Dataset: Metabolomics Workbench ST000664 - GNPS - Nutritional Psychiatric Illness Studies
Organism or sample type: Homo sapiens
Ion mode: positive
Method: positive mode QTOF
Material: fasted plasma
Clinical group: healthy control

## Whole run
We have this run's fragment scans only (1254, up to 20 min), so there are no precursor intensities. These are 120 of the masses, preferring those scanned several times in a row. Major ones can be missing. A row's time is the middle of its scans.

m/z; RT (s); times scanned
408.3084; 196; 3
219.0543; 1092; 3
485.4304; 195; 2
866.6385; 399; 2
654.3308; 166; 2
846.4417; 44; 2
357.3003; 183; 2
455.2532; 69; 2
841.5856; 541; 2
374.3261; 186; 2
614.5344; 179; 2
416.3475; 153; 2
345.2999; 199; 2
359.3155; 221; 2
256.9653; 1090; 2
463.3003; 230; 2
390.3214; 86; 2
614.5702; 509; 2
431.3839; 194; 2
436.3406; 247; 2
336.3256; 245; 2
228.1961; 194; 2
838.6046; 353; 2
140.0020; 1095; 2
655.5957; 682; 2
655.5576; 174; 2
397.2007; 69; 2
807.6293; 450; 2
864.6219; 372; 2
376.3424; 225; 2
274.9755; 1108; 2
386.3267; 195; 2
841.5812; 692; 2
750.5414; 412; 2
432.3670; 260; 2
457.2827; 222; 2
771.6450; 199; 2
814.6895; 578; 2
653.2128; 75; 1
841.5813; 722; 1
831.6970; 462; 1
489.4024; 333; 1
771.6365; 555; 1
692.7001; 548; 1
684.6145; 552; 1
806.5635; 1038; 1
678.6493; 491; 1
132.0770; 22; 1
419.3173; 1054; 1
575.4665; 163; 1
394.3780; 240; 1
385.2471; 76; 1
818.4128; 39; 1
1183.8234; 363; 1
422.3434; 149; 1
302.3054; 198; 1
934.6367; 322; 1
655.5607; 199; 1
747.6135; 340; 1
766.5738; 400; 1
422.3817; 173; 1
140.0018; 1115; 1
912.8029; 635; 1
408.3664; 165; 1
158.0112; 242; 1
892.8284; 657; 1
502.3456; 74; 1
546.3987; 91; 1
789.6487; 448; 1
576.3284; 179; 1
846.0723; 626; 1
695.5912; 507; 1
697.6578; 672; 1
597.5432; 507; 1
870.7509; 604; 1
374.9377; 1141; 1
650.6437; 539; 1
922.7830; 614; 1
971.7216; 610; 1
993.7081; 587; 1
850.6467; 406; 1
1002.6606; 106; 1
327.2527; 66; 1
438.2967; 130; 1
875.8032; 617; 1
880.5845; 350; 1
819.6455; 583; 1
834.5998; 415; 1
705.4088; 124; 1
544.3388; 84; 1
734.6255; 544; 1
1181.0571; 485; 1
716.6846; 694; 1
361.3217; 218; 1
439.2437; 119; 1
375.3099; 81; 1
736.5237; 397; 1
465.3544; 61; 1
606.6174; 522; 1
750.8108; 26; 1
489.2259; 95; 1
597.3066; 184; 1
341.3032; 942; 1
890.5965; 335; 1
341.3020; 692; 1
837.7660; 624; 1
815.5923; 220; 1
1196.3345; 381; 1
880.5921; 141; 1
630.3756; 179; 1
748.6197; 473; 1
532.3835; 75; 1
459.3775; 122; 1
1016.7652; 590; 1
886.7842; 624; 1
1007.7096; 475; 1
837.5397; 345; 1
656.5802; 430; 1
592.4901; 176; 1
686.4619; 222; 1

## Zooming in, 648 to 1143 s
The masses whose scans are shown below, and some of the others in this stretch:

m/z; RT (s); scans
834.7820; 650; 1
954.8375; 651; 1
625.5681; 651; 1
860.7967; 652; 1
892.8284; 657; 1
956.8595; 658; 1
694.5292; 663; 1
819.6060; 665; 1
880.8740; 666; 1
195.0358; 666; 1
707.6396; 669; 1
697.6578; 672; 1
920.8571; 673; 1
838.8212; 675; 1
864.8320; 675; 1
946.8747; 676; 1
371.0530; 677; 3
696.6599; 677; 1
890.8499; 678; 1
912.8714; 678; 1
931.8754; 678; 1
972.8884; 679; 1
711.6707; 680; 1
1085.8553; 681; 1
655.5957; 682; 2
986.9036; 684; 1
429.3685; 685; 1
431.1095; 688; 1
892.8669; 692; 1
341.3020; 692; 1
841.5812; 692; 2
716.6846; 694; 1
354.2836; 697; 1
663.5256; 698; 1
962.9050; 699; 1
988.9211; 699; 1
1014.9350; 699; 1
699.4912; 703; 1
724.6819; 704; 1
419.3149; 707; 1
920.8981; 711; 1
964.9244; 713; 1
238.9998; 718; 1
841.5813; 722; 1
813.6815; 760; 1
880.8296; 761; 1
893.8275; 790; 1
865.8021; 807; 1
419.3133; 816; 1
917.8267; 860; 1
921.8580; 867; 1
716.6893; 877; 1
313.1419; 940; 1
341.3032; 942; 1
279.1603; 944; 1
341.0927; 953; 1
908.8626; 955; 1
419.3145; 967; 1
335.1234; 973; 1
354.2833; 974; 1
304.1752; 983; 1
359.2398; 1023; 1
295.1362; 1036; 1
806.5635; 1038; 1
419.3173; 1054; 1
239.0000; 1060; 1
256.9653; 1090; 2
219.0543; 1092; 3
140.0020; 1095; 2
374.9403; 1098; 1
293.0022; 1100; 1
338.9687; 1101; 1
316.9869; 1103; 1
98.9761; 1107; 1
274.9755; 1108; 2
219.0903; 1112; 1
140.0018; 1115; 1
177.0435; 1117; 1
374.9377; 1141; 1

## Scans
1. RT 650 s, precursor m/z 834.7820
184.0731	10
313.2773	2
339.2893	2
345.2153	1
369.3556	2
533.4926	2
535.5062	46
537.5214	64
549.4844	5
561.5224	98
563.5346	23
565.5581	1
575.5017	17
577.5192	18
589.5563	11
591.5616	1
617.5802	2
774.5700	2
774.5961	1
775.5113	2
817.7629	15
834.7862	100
C53H104NO5+; most likely C53H100O5 as [M+NH4]+. No structure assigned. Class: Glycerolipids.
Fragment ions: 535.5062: C35H67O3+ | 537.5214: C35H69O3+ | 561.5224: C37H69O3+ | 577.5192: C37H69O4+ | 589.5563: C39H73O3+ | 817.7629: C53H101O5+ | 834.7862: C53H104NO5+ (precursor)

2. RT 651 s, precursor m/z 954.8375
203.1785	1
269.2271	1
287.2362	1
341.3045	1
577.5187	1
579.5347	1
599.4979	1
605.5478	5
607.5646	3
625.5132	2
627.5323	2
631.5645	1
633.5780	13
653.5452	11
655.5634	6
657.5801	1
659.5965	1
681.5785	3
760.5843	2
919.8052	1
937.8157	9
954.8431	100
Tentative composition C61H112NO6+.
Fragment ions: 203.1785: C15H23+ | 269.2271: C20H29+ | 287.2362: C20H31O+ | 341.3045: C21H41O3+ | 577.5187: C37H69O4+ | 579.5347: C37H71O4+ | 605.5478: C39H73O4+ | 607.5646: C39H75O4+ | 627.5323: C41H71O4+ | 631.5645: C41H75O4+ | 633.5780: C41H77O4+ | 655.5634: C43H75O4+ | 657.5801: C43H77O4+ | 659.5965: C43H79O4+ | 681.5785: C45H77O4+ | 954.8431: C61H112NO6+ (precursor)

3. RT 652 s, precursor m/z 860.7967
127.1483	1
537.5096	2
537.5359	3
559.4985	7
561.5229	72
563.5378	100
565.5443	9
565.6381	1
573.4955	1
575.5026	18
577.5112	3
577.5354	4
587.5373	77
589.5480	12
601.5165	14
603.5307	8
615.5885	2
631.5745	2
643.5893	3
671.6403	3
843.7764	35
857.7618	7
C55H106NO5+; most likely C55H102O5 as [M+NH4]+. No structure assigned.
Fragment ions: 561.5229: C37H69O3+ | 563.5378: C37H71O3+ | 575.5026: C37H67O4+ | 587.5373: C39H71O3+ | 843.7764: C55H103O5+

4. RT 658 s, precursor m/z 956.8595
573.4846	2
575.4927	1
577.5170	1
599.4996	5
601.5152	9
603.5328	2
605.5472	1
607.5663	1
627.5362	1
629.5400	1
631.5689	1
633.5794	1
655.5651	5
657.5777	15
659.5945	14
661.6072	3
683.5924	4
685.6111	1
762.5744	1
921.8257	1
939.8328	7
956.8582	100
[M+NH4]+ of TG 58:4, C61H110O6 (rule-based lipid annotation).
Fragment ions: 573.4846: C37H65O4+ | 577.5170: C37H69O4+ | 603.5328: C39H71O4+ | 605.5472: C39H73O4+ | 607.5663: C39H75O4+ | 627.5362: C41H71O4+ | 631.5689: C41H75O4+ | 633.5794: C41H77O4+ | 655.5651: C43H75O4+ | 657.5777: C43H77O4+ | 659.5945: C43H79O4+ | 685.6111: C45H81O4+ | 921.8257: C61H109O5+ | 939.8328: C61H111O6+ | 956.8582: C61H114NO6+ (precursor)

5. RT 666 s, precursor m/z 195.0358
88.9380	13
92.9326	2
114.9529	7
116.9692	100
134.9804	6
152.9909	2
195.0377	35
Likely inorganic or metal-containing ion.

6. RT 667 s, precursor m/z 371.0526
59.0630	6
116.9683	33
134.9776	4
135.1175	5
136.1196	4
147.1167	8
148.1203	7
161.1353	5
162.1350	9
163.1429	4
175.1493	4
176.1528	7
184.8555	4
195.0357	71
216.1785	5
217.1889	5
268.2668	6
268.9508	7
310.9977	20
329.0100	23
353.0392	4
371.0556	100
Likely metal adduct ion. A better scan would help confirm this.

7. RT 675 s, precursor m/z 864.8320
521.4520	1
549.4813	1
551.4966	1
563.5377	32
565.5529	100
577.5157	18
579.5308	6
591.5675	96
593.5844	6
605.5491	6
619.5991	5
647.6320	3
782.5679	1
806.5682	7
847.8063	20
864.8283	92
Neutral losses: NH3 to 847.8063. No confident formula. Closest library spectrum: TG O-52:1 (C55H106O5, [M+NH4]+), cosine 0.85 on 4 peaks; too weak to name it.

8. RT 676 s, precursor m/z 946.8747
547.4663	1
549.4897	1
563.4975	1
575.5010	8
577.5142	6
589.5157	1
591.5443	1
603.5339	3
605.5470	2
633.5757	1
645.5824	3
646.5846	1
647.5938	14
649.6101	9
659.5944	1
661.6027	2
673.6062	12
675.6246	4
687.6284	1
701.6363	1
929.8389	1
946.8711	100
triacylglycerol; TG 57:2; C60H112O6; [M+NH4]+. Sum composition; the individual chains are not resolved.
Fragment ions: 549.4897: C35H65O4+ | 575.5010: C37H67O4+ | 589.5157: C38H69O4+ | 603.5339: C39H71O4+ | 605.5470: C39H73O4+ | 645.5824: C42H77O4+ | 647.5938: C42H79O4+ | 649.6101: C42H81O4+ | 659.5944: C43H79O4+ | 661.6027: C42H79NO4+• | 675.6246: C44H83O4+ | 687.6284: C45H83O4+ | 946.8711: C60H116NO6+ (precursor)

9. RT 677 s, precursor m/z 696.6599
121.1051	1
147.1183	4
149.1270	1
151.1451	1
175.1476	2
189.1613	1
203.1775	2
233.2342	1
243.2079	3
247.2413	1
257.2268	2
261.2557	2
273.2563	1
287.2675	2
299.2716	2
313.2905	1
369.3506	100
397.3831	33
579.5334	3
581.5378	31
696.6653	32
Lipid: CE 20:1 (C47H82O2, [M+NH4]+).
Fragment ions: 369.3506: C27H45+ | 397.3831: C29H49+ | 696.6653: C47H86NO2+ (precursor)

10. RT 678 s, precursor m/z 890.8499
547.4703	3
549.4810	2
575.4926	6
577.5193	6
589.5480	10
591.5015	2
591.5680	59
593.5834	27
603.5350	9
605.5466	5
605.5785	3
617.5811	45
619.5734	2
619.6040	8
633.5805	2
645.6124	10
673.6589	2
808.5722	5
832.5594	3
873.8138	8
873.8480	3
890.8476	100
Tentative composition C57H112NO5+. Another ion of the same compound would help confirm this.
Fragment ions: 577.5193: C37H69O4+ | 591.5680: C39H75O3+ | 593.5834: C39H77O3+ | 619.6040: C41H79O3+ | 890.8476: C57H112NO5+ (precursor)

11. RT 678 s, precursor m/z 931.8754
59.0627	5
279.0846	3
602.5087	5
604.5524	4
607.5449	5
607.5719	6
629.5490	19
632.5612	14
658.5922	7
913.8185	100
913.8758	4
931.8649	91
Tentative composition C59H115N2O5+. Another ion of the same compound would help confirm this.

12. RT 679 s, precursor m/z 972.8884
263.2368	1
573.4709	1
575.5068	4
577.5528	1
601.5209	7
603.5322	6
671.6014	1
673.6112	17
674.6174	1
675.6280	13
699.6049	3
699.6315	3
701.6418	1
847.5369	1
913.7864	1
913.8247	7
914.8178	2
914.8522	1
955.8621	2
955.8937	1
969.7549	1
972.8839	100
Lipid: TG 59:3 (C62H114O6, [M+NH4]+). Sum composition; the individual chains are not resolved.
Fragment ions: 263.2368: C18H31O+ | 575.5068: C37H67O4+ | 577.5528: C38H73O3+ | 601.5209: C39H69O4+ | 603.5322: C39H71O4+ | 671.6014: C44H79O4+ | 673.6112: C44H81O4+ | 675.6280: C44H83O4+ | 699.6315: C46H83O4+ | 701.6418: C46H85O4+ | 913.8247: C59H109O6+ | 914.8178: C58H108NO6+ | 914.8522: C59H112NO5+

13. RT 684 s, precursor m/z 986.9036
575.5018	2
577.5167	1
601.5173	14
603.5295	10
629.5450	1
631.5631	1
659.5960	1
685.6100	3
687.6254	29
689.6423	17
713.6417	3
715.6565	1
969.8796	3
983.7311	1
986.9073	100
[M+NH4]+ of TG 60:3, C63H116O6 (rule-based lipid annotation).
Fragment ions: 575.5018: C37H67O4+ | 601.5173: C39H69O4+ | 685.6100: C45H81O4+ | 687.6254: C45H83O4+ | 689.6423: C45H85O4+ | 713.6417: C47H85O4+ | 969.8796: C63H117O6+ | 986.9073: C63H120NO6+ (precursor)

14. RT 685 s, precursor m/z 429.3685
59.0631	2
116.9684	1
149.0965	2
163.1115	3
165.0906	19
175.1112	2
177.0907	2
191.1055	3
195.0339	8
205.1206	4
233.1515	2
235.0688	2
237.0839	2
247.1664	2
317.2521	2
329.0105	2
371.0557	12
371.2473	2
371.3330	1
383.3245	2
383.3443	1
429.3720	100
C29H49O2+; most likely C29H48O2 as [M+H]+. No structure assigned.

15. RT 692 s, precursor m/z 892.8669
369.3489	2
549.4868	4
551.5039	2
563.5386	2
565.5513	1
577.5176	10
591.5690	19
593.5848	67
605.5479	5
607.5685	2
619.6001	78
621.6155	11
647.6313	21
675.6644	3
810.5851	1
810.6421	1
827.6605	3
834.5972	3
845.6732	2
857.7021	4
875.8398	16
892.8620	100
C57H110O5, [M+NH4]+: TG O-54:1 or an isomer (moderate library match). Sum composition; the individual chains are not resolved. (ether triacylglycerol).
Fragment ions: 551.5039: C35H67O4+ | 563.5386: C37H71O3+ | 591.5690: C39H75O3+ | 593.5848: C39H77O3+ | 619.6001: C41H79O3+ | 621.6155: C41H81O3+ | 647.6313: C43H83O3+ | 892.8620: C57H114NO5+ (precursor)

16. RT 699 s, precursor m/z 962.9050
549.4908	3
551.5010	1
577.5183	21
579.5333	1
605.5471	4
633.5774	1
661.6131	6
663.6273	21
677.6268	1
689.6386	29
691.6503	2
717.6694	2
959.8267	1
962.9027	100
Lipid: TG 58:1 (C61H116O6, [M+NH4]+).
Fragment ions: 549.4908: C35H65O4+ | 577.5183: C37H69O4+ | 605.5471: C39H73O4+ | 661.6131: C43H81O4+ | 663.6273: C43H83O4+ | 962.9027: C61H120NO6+ (precursor)

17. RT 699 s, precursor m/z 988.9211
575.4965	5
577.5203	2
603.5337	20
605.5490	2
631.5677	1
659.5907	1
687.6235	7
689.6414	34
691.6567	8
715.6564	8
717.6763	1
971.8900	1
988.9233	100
Level 3: TG 60:2 | C63H118O6 | [M+NH4]+. Only the total of carbons and double bonds is known.
Fragment ions: 577.5203: C37H69O4+ | 603.5337: C39H71O4+ | 605.5490: C39H73O4+ | 689.6414: C45H85O4+ | 691.6567: C45H87O4+ | 715.6564: C47H87O4+ | 717.6763: C47H89O4+ | 988.9233: C63H122NO6+ (precursor)

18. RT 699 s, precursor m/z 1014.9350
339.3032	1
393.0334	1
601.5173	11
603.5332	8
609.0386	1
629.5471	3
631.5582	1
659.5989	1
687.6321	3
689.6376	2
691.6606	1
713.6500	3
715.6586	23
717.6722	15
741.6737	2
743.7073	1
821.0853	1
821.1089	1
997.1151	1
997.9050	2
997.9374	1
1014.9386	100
Level 3: TG 62:3 | C65H120O6 | [M+NH4]+.
Fragment ions: 339.3032: C25H39+ | 601.5173: C39H69O4+ | 603.5332: C39H71O4+ | 629.5471: C41H73O4+ | 659.5989: C43H79O4+ | 687.6321: C45H83O4+ | 691.6606: C45H87O4+ | 715.6586: C47H87O4+ | 717.6722: C47H89O4+ | 741.6737: C49H89O4+ | 1014.9386: C65H124NO6+ (precursor)

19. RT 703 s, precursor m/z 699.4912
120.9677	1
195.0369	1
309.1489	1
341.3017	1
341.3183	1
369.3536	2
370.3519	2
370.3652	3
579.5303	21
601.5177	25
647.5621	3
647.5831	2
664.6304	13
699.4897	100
C37H73NaO8P+; most likely C37H73O8P as [M+Na]+. No structure assigned. Class: Glycerophospholipids.
Fragment ions: 120.9677: C2H2O4P+ | 369.3536: C27H45+ | 579.5303: C35H72NaO4+ | 601.5177: C37H70NaO4+ | 699.4897: C37H73NaO8P+ (precursor)

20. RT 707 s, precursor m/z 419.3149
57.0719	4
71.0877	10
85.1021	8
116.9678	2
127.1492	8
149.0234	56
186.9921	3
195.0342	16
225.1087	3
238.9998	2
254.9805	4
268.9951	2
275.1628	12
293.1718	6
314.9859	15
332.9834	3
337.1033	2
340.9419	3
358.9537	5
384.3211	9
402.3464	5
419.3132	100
Ion formula C26H43O4+; adduct and structure open. Class: Benzene and substituted derivatives.
Fragment ions: 85.1021: C6H13+ | 127.1492: C9H19+ | 149.0234: C8H5O3+ | 275.1628: C17H23O3+ | 419.3132: C26H43O4+ (precursor)
Structure candidates for C26H42O4 [M+H]+, most likely first: Diisononyl phthalate, CC(C)CCCCCCOC(=O)c1ccccc1C(=O)OCCCCCCC(C)C: 0.22 | bis(3,4,4-trimethylhexyl) benzene-1,2-dicarboxylate, CCC(C)(C)C(C)CCOC(=O)c1ccccc1C(=O)OCCC(C)C(C)(C)CC: 0.04 | not listed: 0.74

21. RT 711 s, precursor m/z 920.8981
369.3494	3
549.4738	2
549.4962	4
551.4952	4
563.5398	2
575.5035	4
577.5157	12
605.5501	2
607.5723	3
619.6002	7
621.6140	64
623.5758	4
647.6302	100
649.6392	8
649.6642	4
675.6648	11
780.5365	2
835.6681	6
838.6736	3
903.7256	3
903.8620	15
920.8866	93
No confident formula. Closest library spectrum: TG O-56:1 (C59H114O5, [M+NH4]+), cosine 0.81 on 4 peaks; too weak to name it.

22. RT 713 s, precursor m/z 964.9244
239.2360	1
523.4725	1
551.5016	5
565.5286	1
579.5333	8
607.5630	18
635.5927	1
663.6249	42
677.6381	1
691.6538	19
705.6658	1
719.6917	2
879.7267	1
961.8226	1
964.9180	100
Lipid: TG 58:0 (C61H118O6, [M+NH4]+). Sum composition; the individual chains are not resolved.
Fragment ions: 551.5016: C35H67O4+ | 579.5333: C37H71O4+ | 607.5630: C39H75O4+ | 663.6249: C43H83O4+ | 719.6917: C47H91O4+ | 964.9180: C61H122NO6+ (precursor)

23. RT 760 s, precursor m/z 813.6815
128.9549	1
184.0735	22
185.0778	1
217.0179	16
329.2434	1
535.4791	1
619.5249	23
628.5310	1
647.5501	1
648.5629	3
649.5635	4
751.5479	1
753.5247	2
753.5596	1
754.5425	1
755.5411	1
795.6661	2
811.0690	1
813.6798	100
Level 3: SM 42:2;O2 | C47H93N2O6P | [M+H]+.
Fragment ions: 184.0735: C5H15NO4P+ | 647.5501: C36H76N2O5P+ | 648.5629: C41H77O3P+• | 649.5635: C36H78N2O5P+ | 813.6798: C47H94N2O6P+ (precursor)

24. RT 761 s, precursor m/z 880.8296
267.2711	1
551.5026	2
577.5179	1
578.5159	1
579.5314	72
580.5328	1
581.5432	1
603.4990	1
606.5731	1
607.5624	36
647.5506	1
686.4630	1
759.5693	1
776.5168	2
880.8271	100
[M+NH4]+ of TG 52:0, C55H106O6 (rule-based lipid annotation).
Fragment ions: 579.5314: C37H71O4+ | 607.5624: C39H75O4+ | 880.8271: C55H110NO6+ (precursor)

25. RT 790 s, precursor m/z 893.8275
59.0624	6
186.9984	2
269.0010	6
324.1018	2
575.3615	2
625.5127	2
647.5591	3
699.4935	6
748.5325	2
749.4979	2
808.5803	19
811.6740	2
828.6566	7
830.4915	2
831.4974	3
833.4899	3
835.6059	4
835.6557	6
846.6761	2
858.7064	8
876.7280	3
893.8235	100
Tentative composition C55H109N2O6+. Another ion of the same compound would help confirm this.

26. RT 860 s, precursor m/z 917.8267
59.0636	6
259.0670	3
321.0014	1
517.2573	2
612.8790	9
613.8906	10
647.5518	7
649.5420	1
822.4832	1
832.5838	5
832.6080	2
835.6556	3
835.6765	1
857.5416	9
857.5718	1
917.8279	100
Tentative composition C57H109N2O6+. Another ion of the same compound would help confirm this.

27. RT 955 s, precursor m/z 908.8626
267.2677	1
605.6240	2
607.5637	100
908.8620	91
C57H114NO6+; most likely C57H110O6 as [M+NH4]+. No structure assigned. Class: Glycerolipids.
Fragment ions: 607.5637: C39H75O4+ | 908.8620: C57H114NO6+ (precursor)

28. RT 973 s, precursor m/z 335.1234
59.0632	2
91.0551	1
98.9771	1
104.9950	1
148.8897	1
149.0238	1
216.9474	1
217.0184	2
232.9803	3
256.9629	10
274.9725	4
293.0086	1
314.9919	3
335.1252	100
Ion formula C19H20NaO4+; adduct and structure open. Another ion of the same compound would help confirm this.

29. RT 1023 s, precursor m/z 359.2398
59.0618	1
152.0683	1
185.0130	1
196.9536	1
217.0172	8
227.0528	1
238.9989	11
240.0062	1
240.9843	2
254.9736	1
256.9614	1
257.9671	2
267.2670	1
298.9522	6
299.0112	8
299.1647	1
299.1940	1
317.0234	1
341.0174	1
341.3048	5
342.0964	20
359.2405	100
Tentative composition C17H36NaO6+. Another ion of the same compound would help confirm this.

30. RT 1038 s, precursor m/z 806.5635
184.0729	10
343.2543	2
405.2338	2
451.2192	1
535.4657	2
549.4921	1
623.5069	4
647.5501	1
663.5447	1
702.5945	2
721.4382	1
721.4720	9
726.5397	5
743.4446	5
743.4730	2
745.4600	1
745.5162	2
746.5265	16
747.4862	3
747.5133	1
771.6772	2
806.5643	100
PC 38:6, C46H80NO8P, [M+H]+; phosphatidylcholine by its class-specific fragments. Sum composition; the individual chains are not resolved.
Fragment ions: 184.0729: C5H15NO4P+ | 647.5501: C41H76O3P+ | 663.5447: C41H76O4P+ | 721.4720: C40H68NO8P+• | 726.5397: C41H77NO7P+ | 745.5162: C44H74O7P+ | 746.5265: C44H75O7P+• | 806.5643: C46H81NO8P+ (precursor)

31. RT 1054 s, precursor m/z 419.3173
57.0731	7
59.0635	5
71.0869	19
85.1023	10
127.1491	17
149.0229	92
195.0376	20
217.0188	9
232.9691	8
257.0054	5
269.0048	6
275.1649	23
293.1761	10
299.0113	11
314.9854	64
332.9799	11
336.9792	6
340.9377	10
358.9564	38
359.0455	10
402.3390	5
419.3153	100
Likely Diisononyl phthalate, CC(C)CCCCCCOC(=O)c1ccccc1C(=O)OCCCCCCC(C)C or a close isomer (C26H42O4, [M+H]+).

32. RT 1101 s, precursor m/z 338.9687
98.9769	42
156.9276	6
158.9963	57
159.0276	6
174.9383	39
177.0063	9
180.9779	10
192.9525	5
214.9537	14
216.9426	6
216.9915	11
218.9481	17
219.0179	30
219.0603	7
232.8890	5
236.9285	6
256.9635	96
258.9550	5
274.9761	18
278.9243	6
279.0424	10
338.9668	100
Likely inorganic or metal-containing ion.

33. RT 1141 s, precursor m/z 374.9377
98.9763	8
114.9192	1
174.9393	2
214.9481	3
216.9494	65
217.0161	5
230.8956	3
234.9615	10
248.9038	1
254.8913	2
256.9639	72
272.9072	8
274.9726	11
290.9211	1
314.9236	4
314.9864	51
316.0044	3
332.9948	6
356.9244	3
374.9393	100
Likely inorganic or metal-containing ion.

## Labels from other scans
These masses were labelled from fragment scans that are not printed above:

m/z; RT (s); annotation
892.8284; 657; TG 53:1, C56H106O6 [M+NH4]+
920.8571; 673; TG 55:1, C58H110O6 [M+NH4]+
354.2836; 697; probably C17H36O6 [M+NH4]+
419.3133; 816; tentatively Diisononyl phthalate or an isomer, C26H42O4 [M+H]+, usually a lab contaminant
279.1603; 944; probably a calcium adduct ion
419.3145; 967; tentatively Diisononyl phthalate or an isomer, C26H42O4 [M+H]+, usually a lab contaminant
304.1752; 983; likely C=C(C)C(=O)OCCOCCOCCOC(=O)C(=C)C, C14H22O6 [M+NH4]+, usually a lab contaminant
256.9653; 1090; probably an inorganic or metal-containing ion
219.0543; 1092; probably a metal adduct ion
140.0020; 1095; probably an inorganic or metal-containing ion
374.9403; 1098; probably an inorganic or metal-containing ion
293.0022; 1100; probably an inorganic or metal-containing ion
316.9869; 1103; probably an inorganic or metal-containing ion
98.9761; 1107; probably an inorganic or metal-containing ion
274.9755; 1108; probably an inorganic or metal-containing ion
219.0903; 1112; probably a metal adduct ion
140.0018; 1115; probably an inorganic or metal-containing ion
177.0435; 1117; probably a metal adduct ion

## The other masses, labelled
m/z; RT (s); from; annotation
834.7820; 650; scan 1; probably C53H100O5 [M+NH4]+
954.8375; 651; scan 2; tentatively C61H112NO6+
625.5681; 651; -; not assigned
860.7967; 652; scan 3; probably C55H102O5 [M+NH4]+
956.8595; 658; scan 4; TG 58:4, C61H110O6 [M+NH4]+
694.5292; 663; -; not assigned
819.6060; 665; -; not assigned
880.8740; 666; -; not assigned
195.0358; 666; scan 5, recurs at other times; probably an inorganic or metal-containing ion (perhaps background, or a peak's tail)
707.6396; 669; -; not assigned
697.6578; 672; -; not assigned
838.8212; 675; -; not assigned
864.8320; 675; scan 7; not assigned
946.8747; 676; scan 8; TG 57:2, C60H112O6 [M+NH4]+
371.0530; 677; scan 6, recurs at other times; probably a metal adduct ion (perhaps background, or a peak's tail)
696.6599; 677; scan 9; CE 20:1, C47H82O2 [M+NH4]+
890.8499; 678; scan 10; tentatively C57H112NO5+
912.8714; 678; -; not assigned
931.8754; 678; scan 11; tentatively C59H115N2O5+
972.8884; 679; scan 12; TG 59:3, C62H114O6 [M+NH4]+
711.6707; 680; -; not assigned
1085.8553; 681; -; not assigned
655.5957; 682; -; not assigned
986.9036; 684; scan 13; TG 60:3, C63H116O6 [M+NH4]+
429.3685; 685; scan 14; probably C29H48O2 [M+H]+
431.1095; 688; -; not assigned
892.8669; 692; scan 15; tentatively TG O-54:1 or an isomer, C57H110O5 [M+NH4]+
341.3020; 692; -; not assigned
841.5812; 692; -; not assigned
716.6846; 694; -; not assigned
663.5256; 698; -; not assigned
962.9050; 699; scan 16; TG 58:1, C61H116O6 [M+NH4]+
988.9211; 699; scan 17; TG 60:2, C63H118O6 [M+NH4]+
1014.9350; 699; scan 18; TG 62:3, C65H120O6 [M+NH4]+
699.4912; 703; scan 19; probably C37H73O8P [M+Na]+
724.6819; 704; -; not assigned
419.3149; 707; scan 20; C26H43O4+
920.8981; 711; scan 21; not assigned
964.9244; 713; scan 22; TG 58:0, C61H118O6 [M+NH4]+
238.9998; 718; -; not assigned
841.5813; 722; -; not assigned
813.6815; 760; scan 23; SM 42:2;O2, C47H93N2O6P [M+H]+
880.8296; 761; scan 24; TG 52:0, C55H106O6 [M+NH4]+
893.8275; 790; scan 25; tentatively C55H109N2O6+
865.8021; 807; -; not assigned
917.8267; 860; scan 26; tentatively C57H109N2O6+
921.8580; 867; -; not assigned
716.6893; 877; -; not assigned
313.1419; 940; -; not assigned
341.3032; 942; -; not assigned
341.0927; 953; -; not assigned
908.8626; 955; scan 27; probably C57H110O6 [M+NH4]+
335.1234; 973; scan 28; probably C19H20NaO4+
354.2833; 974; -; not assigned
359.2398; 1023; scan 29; tentatively C17H36NaO6+
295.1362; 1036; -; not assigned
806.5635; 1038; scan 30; PC 38:6, C46H80NO8P [M+H]+
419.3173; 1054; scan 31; likely Diisononyl phthalate or an isomer, C26H42O4 [M+H]+, usually a lab contaminant
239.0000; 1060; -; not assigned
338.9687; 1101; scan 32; probably an inorganic or metal-containing ion
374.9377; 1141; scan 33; probably an inorganic or metal-containing ion